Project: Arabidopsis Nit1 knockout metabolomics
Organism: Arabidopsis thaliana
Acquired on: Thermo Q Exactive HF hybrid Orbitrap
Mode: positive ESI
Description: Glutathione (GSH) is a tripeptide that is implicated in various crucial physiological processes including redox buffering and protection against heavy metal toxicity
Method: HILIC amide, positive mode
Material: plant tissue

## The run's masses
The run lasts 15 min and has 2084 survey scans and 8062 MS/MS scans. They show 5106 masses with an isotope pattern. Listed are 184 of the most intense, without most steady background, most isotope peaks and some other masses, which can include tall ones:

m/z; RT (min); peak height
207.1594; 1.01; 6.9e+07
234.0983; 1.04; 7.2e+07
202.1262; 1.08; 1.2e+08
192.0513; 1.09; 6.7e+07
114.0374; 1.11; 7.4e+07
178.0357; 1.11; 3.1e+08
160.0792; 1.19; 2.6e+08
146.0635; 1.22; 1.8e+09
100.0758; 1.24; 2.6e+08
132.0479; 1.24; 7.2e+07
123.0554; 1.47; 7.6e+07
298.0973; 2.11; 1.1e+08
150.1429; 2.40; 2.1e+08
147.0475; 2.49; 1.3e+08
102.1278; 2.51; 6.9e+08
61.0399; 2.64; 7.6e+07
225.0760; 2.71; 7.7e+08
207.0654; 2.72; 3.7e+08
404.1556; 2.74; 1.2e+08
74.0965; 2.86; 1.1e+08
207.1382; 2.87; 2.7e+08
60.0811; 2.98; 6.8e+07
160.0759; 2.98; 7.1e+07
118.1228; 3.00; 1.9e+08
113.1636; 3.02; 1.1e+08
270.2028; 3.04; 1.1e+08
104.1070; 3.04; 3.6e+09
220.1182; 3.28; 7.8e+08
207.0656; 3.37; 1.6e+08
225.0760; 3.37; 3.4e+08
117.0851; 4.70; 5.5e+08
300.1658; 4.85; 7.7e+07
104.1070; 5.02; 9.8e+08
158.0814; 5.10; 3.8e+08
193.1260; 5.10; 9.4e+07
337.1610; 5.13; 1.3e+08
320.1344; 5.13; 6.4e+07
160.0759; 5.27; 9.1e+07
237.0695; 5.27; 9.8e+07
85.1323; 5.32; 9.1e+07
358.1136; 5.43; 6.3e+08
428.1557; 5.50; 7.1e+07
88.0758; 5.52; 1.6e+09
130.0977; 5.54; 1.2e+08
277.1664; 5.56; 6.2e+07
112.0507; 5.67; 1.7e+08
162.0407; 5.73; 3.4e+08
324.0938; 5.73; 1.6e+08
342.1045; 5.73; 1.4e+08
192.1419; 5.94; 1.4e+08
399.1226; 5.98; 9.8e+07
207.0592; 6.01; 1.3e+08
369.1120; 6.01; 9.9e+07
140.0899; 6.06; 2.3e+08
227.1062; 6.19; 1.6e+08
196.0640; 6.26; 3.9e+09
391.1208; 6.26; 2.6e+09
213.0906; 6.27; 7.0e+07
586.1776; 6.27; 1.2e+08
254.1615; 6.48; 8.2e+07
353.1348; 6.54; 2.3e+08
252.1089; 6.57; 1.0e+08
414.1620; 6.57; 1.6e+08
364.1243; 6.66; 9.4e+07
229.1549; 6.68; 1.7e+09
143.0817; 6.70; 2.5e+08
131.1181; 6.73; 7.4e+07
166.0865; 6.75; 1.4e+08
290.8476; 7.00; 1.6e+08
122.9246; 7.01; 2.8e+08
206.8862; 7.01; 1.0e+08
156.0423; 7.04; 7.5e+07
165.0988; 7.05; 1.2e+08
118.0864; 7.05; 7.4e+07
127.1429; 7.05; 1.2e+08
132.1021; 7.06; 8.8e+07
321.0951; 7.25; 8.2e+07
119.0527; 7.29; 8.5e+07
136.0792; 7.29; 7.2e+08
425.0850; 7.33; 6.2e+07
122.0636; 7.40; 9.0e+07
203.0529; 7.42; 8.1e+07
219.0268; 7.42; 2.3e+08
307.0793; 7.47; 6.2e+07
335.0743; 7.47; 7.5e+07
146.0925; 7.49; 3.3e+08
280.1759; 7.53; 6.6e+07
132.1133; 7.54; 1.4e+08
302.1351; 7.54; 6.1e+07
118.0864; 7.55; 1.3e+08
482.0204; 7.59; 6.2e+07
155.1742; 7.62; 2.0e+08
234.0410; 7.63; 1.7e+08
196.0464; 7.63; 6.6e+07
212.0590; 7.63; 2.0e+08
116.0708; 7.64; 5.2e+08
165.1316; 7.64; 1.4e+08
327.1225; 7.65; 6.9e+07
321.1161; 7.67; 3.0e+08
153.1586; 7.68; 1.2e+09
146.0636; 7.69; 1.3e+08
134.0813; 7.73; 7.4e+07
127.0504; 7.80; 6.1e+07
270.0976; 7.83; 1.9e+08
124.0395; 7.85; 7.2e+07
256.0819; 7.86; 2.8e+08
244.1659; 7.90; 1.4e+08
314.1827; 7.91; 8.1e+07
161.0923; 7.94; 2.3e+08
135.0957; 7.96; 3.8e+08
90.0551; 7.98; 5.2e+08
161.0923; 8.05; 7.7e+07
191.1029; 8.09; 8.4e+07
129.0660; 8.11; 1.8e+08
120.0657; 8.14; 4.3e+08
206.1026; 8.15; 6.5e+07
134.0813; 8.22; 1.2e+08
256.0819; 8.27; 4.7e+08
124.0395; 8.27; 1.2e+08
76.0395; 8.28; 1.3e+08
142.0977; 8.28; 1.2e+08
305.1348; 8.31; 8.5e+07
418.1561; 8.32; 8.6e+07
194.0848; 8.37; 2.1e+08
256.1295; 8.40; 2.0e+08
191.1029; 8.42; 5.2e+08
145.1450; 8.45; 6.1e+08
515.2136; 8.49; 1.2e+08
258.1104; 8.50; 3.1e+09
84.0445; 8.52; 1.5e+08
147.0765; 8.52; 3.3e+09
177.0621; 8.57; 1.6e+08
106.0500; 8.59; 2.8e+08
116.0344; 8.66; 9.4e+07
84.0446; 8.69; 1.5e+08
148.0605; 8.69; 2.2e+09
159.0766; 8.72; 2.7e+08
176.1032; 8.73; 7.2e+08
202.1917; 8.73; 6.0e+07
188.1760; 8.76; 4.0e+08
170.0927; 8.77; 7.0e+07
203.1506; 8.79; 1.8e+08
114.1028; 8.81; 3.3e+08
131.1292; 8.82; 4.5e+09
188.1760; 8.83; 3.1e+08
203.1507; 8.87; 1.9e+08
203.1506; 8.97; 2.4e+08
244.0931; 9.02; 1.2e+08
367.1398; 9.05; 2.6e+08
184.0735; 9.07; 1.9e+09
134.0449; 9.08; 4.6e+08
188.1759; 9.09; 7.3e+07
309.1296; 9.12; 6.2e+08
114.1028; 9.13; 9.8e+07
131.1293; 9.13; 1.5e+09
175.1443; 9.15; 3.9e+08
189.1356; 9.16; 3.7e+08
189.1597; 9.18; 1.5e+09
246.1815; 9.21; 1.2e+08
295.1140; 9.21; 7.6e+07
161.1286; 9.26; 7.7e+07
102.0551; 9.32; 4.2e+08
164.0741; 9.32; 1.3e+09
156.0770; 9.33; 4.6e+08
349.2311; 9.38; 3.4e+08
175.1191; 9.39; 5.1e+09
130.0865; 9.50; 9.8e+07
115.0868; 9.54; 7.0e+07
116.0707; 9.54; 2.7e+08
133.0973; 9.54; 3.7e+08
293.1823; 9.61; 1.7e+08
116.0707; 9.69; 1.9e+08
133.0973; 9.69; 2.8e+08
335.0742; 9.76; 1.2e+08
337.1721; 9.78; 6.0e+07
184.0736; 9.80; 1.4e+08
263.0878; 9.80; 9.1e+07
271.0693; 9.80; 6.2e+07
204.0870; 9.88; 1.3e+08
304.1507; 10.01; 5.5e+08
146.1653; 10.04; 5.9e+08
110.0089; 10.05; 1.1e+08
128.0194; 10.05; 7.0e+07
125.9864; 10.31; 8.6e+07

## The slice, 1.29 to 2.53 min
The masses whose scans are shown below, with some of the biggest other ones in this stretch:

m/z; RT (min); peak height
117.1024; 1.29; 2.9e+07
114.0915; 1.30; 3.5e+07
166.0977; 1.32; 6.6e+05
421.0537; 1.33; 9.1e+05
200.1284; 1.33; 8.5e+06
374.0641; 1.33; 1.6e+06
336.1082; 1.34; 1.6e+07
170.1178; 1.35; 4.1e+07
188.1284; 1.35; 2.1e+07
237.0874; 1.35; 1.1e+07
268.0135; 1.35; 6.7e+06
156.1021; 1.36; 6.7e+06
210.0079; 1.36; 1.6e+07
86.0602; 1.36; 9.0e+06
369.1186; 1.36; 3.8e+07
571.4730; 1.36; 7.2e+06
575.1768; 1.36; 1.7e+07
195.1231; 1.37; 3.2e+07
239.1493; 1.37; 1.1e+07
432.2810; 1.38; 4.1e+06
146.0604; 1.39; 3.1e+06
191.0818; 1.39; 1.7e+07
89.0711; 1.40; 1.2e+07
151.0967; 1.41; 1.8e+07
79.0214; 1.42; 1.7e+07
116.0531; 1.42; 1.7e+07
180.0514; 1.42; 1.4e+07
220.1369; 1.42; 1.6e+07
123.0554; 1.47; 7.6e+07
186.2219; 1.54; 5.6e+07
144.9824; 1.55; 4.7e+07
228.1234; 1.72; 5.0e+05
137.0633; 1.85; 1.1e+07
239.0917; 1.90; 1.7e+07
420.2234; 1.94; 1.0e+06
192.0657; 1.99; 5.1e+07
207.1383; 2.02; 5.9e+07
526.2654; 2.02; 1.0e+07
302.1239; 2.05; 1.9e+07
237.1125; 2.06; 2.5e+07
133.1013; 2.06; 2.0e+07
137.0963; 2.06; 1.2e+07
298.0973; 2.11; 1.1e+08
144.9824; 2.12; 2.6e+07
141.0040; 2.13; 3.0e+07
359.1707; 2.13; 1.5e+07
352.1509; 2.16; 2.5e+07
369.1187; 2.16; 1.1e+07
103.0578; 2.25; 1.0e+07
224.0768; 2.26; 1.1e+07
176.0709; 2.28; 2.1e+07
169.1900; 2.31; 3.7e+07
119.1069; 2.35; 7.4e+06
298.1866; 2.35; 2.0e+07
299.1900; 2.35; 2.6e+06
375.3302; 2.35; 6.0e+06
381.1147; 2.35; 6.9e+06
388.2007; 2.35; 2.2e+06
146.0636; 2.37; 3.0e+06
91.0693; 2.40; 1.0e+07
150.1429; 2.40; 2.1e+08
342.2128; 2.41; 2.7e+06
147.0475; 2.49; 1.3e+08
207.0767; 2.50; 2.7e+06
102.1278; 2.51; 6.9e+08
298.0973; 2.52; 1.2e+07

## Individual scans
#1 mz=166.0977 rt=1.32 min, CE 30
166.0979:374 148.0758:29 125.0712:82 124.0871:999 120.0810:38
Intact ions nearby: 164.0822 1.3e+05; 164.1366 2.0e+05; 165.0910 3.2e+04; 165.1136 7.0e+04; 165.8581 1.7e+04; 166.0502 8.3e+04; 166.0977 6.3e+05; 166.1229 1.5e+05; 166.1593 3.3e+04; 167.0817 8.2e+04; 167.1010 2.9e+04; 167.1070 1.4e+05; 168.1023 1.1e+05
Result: Ion C8H12N3O+, likely [M+H]+ of C8H11N3O; structure open.
Annotated peaks:
124.0871 C6H10N3+ (C2H2O lost)
125.0712 C6H9N2O+ (C2H3N lost)
166.0979 C8H12N3O+ (precursor)

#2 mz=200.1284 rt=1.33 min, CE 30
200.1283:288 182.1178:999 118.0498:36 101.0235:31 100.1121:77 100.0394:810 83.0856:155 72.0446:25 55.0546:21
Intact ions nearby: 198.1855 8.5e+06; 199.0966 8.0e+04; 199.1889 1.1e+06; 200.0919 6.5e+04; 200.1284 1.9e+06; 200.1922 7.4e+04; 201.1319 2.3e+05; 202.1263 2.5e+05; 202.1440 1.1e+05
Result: [M+H]+ of C10H17NO3, probably 4-(cyclohexylamino)-4-oxobutanoic acid, O=C(O)CCC(=O)NC1CCCCC1. Likely class: Fatty Acyls.
Ranked candidates for C10H17NO3 [M+H]+:
0.72 4-(cyclohexylamino)-4-oxobutanoic acid, O=C(O)CCC(=O)NC1CCCCC1
0.28 none of these
Annotated peaks:
83.0856 C6H11+
100.0394 C4H6NO2+
100.1121 C6H14N+
182.1178 C10H16NO2+ (H2O lost)
200.1283 C10H18NO3+ (precursor)

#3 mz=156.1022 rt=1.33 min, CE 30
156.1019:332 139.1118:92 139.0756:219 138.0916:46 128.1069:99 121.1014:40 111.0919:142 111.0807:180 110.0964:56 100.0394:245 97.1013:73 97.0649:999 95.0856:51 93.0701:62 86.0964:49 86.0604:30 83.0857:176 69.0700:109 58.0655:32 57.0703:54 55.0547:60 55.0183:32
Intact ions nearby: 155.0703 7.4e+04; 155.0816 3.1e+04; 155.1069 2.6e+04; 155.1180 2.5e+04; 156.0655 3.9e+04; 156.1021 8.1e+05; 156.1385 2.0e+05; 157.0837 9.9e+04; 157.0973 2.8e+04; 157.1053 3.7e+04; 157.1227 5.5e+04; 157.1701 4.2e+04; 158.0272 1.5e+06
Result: [M+H]+ of C8H13NO2; best candidate, uncertain: Bemegride, CCC1(C)CC(=O)NC(=O)C1.
Ranked candidates for C8H13NO2 [M+H]+:
0.58 Bemegride, CCC1(C)CC(=O)NC(=O)C1
0.07 4-propan-2-ylpiperidine-2,6-dione, CC(C)C1CC(=O)NC(=O)C1
0.04 3-ethyl-4-methylpiperidine-2,6-dione, CCC1C(=O)NC(=O)CC1C
0.03 4,4-dimethylazepane-2,7-dione, CC1(C)CCC(=O)NC(=O)C1
0.28 none of these
Annotated peaks:
55.0547 C4H7+
57.0703 C4H9+ (C4H5NO2 lost)
69.0700 C5H9+ (C3H5NO2 lost)
83.0857 C6H11+ (C2H3NO2 lost)
86.0964 C5H12N+ (C3H2O2 lost)
93.0701 C7H9+ (CH5NO2 lost)
95.0856 C7H11+ (CH3NO2 lost)
97.0649 C6H9O+ (C2H5NO lost)
97.1013 C7H13+ (CHNO2 lost)
100.0394 C4H6NO2+ (C4H8 lost)
110.0964 C7H12N+ (CH2O2 lost)
111.0807 C7H11O+ (CH3NO lost)
128.1069 C7H14NO+ (CO lost)
138.0916 C8H12NO+ (H2O lost)
139.0756 C8H11O2+ (NH3 lost)
156.1019 C8H14NO2+ (precursor)

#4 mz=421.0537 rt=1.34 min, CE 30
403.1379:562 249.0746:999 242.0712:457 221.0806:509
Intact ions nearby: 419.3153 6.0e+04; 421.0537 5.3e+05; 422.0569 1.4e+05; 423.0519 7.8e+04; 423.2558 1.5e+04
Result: Ion formula C17H18KO10+; adduct and structure open. Another ion of the same compound would help confirm this.

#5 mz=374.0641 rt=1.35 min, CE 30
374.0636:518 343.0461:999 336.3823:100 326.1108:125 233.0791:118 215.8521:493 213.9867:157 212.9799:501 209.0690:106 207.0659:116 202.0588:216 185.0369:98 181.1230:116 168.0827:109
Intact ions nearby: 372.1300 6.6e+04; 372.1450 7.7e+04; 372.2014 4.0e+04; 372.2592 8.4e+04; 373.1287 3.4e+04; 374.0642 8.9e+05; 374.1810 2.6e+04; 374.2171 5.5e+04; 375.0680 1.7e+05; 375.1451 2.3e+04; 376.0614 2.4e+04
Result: Tentatively COn1cc(CC2(O)C(=O)OC3C(O)COC32O)c2ccccc21 or a related isomer (C16H17NO7, [M+K]+). Another ion of the same compound would help confirm this.
Annotated peaks:
185.0369 C10H10KO+
207.0659 C11H11O4+
209.0690 C10H11NO4+•
212.9799 C6H6KO6+
343.0461 C15H14KNO6+•
374.0636 C16H17KNO7+ (precursor)

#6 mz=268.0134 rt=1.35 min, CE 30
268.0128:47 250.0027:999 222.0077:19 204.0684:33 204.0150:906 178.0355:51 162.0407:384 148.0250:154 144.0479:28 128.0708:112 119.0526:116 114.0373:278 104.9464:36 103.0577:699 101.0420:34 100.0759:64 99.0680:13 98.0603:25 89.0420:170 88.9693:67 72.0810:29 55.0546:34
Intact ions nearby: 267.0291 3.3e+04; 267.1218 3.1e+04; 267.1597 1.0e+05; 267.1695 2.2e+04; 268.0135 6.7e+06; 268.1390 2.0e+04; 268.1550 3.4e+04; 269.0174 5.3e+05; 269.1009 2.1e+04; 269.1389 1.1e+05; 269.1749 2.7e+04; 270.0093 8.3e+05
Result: Ion C8H14NO3S3+, likely [M+H]+ of C8H13NO3S3; structure open.
Annotated peaks:
88.9693 C2HO2S+
89.0420 C4H9S+
100.0759 C5H10NO+
103.0577 C5H11S+
114.0373 C5H8NS+
119.0526 C5H11OS+
128.0708 C6H10NO2+
148.0250 C5H10NS2+
162.0407 C6H12NS2+
178.0355 C6H12NOS2+ (C2H2O2S lost)
204.0150 C7H10NO2S2+ (CH4OS lost)
250.0027 C8H12NO2S3+ (H2O lost)
268.0128 C8H14NO3S3+ (precursor)

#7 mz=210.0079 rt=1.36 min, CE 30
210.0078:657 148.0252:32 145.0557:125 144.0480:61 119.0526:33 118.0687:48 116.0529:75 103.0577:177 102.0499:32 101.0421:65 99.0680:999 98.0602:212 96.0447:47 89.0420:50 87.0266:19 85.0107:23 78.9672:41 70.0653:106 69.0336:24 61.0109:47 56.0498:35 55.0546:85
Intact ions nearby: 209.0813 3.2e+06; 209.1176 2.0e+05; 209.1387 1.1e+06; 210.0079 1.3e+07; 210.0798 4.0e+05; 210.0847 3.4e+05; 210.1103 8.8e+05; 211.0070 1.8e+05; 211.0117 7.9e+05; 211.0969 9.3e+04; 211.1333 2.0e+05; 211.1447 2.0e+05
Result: Low-mass fragments fit 70.0653 C4H8N+, 55.0546 C4H7+.

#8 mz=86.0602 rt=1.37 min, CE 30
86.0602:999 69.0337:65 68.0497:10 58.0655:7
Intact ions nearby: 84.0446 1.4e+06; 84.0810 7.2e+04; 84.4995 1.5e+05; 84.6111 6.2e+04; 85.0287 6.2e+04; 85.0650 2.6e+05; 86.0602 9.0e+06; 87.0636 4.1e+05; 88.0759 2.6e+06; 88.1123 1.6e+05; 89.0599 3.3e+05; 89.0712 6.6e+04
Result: Tentatively 2-Pyrrolidinone, OC1=NCCC1 or a related isomer (C4H7NO, [M+H]+).
Ranked candidates:
0.33 2-Pyrrolidinone, OC1=NCCC1 as [M+H]+
0.05 gamma-Aminobutyric acid, NCCCC(=O)O as [M+H-H2O]+
0.62 none of these
Annotated peaks:
58.0655 C3H8N+ (CO lost)
68.0497 C4H6N+ (H2O lost)
69.0337 C4H5O+ (NH3 lost)
86.0602 C4H8NO+ (precursor)

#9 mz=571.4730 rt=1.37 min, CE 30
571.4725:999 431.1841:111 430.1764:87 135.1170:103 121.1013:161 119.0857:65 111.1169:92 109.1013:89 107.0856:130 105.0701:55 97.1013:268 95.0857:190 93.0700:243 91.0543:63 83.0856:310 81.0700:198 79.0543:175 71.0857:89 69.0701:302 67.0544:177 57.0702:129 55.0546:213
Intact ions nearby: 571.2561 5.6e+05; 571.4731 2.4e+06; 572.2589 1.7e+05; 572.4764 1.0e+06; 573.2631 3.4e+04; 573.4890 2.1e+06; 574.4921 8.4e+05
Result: Tentative composition C37H63O4+.
Annotated peaks:
55.0546 C4H7+
57.0702 C4H9+
67.0544 C5H7+
69.0701 C5H9+
71.0857 C5H11+
79.0543 C6H7+
81.0700 C6H9+
83.0856 C6H11+
91.0543 C7H7+
93.0700 C7H9+
95.0857 C7H11+
97.1013 C7H13+
105.0701 C8H9+
107.0856 C8H11+
109.1013 C8H13+
111.1169 C8H15+
119.0857 C9H11+
121.1013 C9H13+
135.1170 C10H15+
571.4725 C37H63O4+ (precursor)

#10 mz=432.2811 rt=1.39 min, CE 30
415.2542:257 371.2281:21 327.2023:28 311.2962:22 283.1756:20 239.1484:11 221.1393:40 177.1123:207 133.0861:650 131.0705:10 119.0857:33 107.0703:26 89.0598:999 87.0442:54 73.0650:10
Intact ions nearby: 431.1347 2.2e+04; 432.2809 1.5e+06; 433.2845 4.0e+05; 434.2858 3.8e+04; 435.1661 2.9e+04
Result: [M+NH4]+ of C18H38O10, probably Nonaethylene glycol, OCCOCCOCCOCCOCCOCCOCCOCCOCCO. Likely class: Organooxygen compounds.
Ranked candidates for C18H38O10 [M+NH4]+:
0.88 Nonaethylene glycol, OCCOCCOCCOCCOCCOCCOCCOCCOCCO
0.12 none of these
Annotated peaks:
87.0442 C4H7O2+
89.0598 C4H9O2+
133.0861 C6H13O3+
177.1123 C8H17O4+
221.1393 C10H21O5+
415.2542 C18H39O10+ (NH3 lost)

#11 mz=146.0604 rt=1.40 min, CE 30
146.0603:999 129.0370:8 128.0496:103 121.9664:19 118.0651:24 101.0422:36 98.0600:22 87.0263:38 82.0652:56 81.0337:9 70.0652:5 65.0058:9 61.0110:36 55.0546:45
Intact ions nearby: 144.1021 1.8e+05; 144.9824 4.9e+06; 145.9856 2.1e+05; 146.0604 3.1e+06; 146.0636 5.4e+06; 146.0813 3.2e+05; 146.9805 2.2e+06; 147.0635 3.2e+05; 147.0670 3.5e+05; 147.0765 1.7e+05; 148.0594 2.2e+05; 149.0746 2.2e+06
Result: Ion formula C9H8NO+; adduct and structure open. The spectrum may be mixed.

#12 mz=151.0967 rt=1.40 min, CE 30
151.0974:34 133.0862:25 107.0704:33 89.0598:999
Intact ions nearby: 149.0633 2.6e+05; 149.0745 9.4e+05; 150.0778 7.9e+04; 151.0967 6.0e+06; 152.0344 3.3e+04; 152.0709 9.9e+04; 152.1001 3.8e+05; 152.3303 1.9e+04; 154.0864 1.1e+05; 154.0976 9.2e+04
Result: [M+H]+ of C6H14O4, probably Triethylene glycol, OCCOCCOCCO. Likely class: Organooxygen compounds.
Ranked candidates for C6H14O4 [M+H]+:
0.73 Triethylene glycol, OCCOCCOCCO
0.27 none of these
Annotated peaks:
89.0598 C4H9O2+ (C2H6O2 lost)
151.0974 C6H15O4+ (precursor)

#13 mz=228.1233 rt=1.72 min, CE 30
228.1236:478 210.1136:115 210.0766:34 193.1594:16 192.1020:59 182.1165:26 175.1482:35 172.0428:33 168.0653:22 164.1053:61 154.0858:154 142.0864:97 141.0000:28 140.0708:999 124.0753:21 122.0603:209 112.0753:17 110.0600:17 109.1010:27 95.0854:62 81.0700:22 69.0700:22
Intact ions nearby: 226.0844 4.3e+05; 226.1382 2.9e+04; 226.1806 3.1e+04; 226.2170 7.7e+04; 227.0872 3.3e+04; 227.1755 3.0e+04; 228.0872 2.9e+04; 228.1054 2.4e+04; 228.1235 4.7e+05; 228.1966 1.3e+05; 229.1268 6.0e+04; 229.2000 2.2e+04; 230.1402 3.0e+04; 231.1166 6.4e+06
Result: Ion C11H18NO4+, likely [M+H]+ of C11H17NO4; structure open.
Annotated peaks:
95.0854 C7H11+
122.0603 C7H8NO+
140.0708 C7H10NO2+ (C4H8O2 lost)
142.0864 C7H12NO2+ (C4H6O2 lost)
154.0858 C8H12NO2+ (C3H6O2 lost)
192.1020 C11H14NO2+ (2 H2O lost)
210.1136 C11H16NO3+ (H2O lost)
228.1236 C11H18NO4+ (precursor)

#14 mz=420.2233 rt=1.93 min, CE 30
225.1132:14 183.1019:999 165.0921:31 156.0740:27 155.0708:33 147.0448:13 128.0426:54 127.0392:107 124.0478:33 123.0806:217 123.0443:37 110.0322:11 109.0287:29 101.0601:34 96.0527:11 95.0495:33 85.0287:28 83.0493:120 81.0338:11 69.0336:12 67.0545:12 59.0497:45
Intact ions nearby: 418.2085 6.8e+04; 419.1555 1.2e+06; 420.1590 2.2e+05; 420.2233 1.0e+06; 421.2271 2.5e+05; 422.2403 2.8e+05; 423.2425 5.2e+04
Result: Formula candidates: C19H34NO9+, score 0.85. The first would be C19H30O9 as [M+NH4]+. Assuming C19H34NO9+: peaks explained: 183.1019 C10H15O3+, 127.0392 C6H7O3+, 123.0806 C8H11O+, 83.0493 C5H7O+, 59.0497 C3H7O+.

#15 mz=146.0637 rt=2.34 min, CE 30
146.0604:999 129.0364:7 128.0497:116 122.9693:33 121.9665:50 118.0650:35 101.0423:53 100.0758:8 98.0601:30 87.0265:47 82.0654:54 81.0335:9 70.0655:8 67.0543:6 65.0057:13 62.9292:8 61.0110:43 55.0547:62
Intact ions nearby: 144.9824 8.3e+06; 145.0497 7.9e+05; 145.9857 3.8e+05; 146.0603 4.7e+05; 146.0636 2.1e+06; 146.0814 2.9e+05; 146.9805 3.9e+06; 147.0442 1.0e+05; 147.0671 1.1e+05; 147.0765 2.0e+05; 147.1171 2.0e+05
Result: Precursor loses CH3NO to 101.0423, CH4S to 98.0601. Low-mass fragments fit 100.0758 C5H10NO+, 98.0601 C5H8NO+, 82.0654 C5H8N+, 70.0655 C4H8N+, 67.0543 C5H7+, 55.0547 C4H7+.

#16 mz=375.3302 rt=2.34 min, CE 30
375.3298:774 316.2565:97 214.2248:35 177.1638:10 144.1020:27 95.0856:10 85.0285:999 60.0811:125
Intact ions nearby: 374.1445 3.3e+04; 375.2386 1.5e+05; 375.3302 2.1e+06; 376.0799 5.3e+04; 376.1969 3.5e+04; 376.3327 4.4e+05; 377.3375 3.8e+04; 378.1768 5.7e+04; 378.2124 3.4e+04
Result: Low-mass fragments fit 85.0285 C4H5O2+, 60.0811 C3H10N+.

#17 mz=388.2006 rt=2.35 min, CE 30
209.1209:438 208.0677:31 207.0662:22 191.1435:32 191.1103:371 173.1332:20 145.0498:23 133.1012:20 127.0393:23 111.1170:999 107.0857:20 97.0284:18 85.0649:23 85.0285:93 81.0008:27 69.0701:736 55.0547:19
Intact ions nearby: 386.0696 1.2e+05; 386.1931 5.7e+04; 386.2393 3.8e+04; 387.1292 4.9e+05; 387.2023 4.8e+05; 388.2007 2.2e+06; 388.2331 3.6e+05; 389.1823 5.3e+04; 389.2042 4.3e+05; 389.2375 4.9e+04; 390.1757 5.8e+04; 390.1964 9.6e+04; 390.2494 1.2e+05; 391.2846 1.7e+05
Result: Ion C15H34NO8S+, likely [M+NH4]+ of C15H30O8S; structure open.
Annotated peaks:
69.0701 C5H9+
85.0285 C4H5O2+
111.1170 C8H15+
191.1103 C9H19O2S+
209.1209 C9H21O3S+

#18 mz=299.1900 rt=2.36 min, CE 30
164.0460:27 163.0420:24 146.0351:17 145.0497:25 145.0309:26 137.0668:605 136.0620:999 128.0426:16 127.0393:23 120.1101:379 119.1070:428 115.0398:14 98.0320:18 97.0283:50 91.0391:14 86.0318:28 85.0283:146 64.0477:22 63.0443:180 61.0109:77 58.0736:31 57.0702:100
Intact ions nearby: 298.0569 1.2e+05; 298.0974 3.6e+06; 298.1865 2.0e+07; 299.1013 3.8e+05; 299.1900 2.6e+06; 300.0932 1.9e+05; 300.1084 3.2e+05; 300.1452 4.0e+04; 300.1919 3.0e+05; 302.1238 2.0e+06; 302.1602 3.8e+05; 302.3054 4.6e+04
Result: Ion formula C12H28NO7+; adduct and structure open. The selected precursor is its M+1 isotope peak.

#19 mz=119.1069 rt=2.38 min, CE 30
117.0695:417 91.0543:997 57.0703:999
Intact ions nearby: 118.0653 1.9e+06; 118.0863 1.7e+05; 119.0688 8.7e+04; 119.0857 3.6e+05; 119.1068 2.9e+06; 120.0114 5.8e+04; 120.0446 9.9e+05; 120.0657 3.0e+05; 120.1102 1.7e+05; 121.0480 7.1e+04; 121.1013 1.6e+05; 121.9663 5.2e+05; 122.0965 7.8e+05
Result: Ion C6H15O2+, likely [M+H]+ of C6H14O2; structure open.

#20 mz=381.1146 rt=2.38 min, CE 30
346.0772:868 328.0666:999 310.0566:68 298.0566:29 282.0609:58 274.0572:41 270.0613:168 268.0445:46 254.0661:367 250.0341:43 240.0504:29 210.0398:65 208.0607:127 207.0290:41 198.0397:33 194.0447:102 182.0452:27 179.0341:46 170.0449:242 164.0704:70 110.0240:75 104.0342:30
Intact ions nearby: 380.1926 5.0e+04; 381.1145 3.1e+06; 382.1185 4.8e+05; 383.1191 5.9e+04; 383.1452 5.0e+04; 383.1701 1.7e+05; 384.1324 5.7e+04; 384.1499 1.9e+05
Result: Ion C13H21N2O11+, likely [M+NH4]+ of C13H17NO11; structure open.
Annotated peaks:
110.0240 C5H4NO2+
164.0704 C9H10NO2+
170.0449 C7H8NO4+
179.0341 C9H7O4+
194.0447 C9H8NO4+
207.0290 C10H7O5+
208.0607 C10H10NO4+
250.0341 C11H8NO6+
254.0661 C11H12NO6+
270.0613 C11H12NO7+
282.0609 C12H12NO7+
310.0566 C13H12NO8+
328.0666 C13H14NO9+ (2 H2O + NH3 lost)
346.0772 C13H16NO10+ (H2O + NH3 lost)

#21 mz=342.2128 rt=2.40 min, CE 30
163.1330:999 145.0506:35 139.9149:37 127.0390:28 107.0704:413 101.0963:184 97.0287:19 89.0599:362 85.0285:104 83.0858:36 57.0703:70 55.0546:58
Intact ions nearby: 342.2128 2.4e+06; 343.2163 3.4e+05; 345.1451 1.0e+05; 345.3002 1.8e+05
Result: Likely CCCCOCCOCCOC1OC(CO)C(O)C(O)C1O or a close isomer (C14H28O8, [M+NH4]+). Likely class: Organooxygen compounds.
Annotated peaks:
55.0546 C4H7+
57.0703 C4H9+
85.0285 C4H5O2+
89.0599 C4H9O2+
101.0963 C6H13O+
107.0704 C4H11O3+
163.1330 C8H19O3+

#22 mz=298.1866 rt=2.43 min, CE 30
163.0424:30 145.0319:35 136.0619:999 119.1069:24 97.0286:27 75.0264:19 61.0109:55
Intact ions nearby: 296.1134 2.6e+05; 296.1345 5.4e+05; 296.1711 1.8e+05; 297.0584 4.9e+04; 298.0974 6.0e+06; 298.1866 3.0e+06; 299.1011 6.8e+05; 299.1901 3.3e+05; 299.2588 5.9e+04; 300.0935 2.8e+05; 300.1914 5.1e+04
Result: Ion formula C12H28NO7+; adduct and structure open. A better scan would help confirm this. The spectrum may be mixed.

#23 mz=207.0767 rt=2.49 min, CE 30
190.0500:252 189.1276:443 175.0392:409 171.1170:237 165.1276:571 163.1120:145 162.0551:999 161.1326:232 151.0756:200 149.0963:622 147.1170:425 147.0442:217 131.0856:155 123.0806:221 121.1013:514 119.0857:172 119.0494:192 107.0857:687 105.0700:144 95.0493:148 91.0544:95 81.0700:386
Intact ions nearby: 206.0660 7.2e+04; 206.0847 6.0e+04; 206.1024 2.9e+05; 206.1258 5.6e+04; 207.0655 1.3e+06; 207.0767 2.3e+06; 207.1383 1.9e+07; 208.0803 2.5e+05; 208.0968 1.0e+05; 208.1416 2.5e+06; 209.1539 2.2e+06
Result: Tentative composition C10H11N2O3+. The spectrum may be mixed.

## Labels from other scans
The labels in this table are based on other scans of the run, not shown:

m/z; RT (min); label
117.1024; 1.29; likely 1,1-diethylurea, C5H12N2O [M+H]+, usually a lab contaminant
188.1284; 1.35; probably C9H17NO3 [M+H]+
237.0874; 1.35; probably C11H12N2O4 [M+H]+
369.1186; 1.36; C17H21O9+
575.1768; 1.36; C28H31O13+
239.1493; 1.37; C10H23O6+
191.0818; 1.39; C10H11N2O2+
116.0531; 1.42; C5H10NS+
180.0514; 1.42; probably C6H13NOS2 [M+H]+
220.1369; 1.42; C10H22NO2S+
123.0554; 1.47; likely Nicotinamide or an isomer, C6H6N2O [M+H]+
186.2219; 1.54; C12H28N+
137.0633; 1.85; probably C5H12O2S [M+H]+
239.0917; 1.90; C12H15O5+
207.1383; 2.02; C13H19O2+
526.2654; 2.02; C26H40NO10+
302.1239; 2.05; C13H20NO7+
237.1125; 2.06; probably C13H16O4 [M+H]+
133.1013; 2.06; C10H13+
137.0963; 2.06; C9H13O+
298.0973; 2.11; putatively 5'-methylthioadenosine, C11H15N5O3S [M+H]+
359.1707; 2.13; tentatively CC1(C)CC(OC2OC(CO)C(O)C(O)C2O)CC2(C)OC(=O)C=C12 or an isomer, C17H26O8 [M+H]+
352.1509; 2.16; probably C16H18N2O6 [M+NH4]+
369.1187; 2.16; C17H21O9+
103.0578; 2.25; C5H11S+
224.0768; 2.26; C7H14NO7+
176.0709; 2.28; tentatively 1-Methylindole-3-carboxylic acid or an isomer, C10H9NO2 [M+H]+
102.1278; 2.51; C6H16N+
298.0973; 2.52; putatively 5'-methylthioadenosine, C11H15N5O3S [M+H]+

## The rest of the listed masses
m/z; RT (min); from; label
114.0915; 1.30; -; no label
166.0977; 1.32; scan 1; probably C8H11N3O [M+H]+
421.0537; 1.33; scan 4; probably C17H18KO10+
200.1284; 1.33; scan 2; likely 4-(cyclohexylamino)-4-oxobutanoic acid, C10H17NO3 [M+H]+
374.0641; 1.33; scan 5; tentatively COn1cc(CC2(O)C(=O)OC3C(O)COC32O)c2ccccc21 or an isomer, C16H17NO7 [M+K]+
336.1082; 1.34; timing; probably [M+H]+ of the molecule that gives 374.0641 (tentatively COn1cc(CC2(O)C(=O)OC3C(O)COC32O)c2ccccc21 or an isomer)
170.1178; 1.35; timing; probably [M+H-H2O]+ of the molecule that gives 188.1284 (C9H17NO3)
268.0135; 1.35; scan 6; probably C8H13NO3S3 [M+H]+
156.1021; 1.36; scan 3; tentatively Bemegride, C8H13NO2 [M+H]+
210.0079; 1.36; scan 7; no label
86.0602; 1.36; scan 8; tentatively 2-Pyrrolidinone or an isomer, C4H7NO [M+H]+
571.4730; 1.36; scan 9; tentatively C37H63O4+
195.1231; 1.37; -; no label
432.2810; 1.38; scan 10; likely Nonaethylene glycol, C18H38O10 [M+NH4]+, usually a lab contaminant
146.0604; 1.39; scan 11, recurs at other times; probably C9H8NO+ (the spectrum may be mixed) (perhaps background, or a peak's tail)
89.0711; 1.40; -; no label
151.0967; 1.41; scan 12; likely Triethylene glycol, C6H14O4 [M+H]+, usually a lab contaminant
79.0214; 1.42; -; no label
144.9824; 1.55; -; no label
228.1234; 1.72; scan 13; probably C11H17NO4 [M+H]+
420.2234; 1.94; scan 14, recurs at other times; no label (perhaps background, or a peak's tail)
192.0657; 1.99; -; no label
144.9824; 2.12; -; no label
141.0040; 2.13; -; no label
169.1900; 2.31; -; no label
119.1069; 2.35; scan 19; probably C6H14O2 [M+H]+
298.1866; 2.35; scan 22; probably C12H28NO7+ (the spectrum may be mixed)
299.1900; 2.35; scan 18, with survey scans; probably an isotope peak of 298.1866
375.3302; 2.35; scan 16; no label
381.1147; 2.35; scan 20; probably C13H17NO11 [M+NH4]+
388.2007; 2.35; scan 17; probably C15H30O8S [M+NH4]+
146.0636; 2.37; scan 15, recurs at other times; no label (perhaps background, or a peak's tail)
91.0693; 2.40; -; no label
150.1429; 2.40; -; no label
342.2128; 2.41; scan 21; likely CCCCOCCOCCOC1OC(CO)C(O)C(O)C1O or an isomer, C14H28O8 [M+NH4]+, usually a lab contaminant
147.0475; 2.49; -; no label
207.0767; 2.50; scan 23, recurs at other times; tentatively C10H11N2O3+ (the spectrum may be mixed) (perhaps background, or a peak's tail)

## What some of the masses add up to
- At 1.33 min, 2 masses probably come from one molecule, tentatively COn1cc(CC2(O)C(=O)OC3C(O)COC32O)c2ccccc21 or an isomer (C16H17NO7): 374.0641 [M+K]+ and 336.1082 [M+H]+.
- At 1.35 min, 2 masses probably come from one molecule, C9H17NO3: 188.1284 [M+H]+ and 170.1178 [M+H-H2O]+.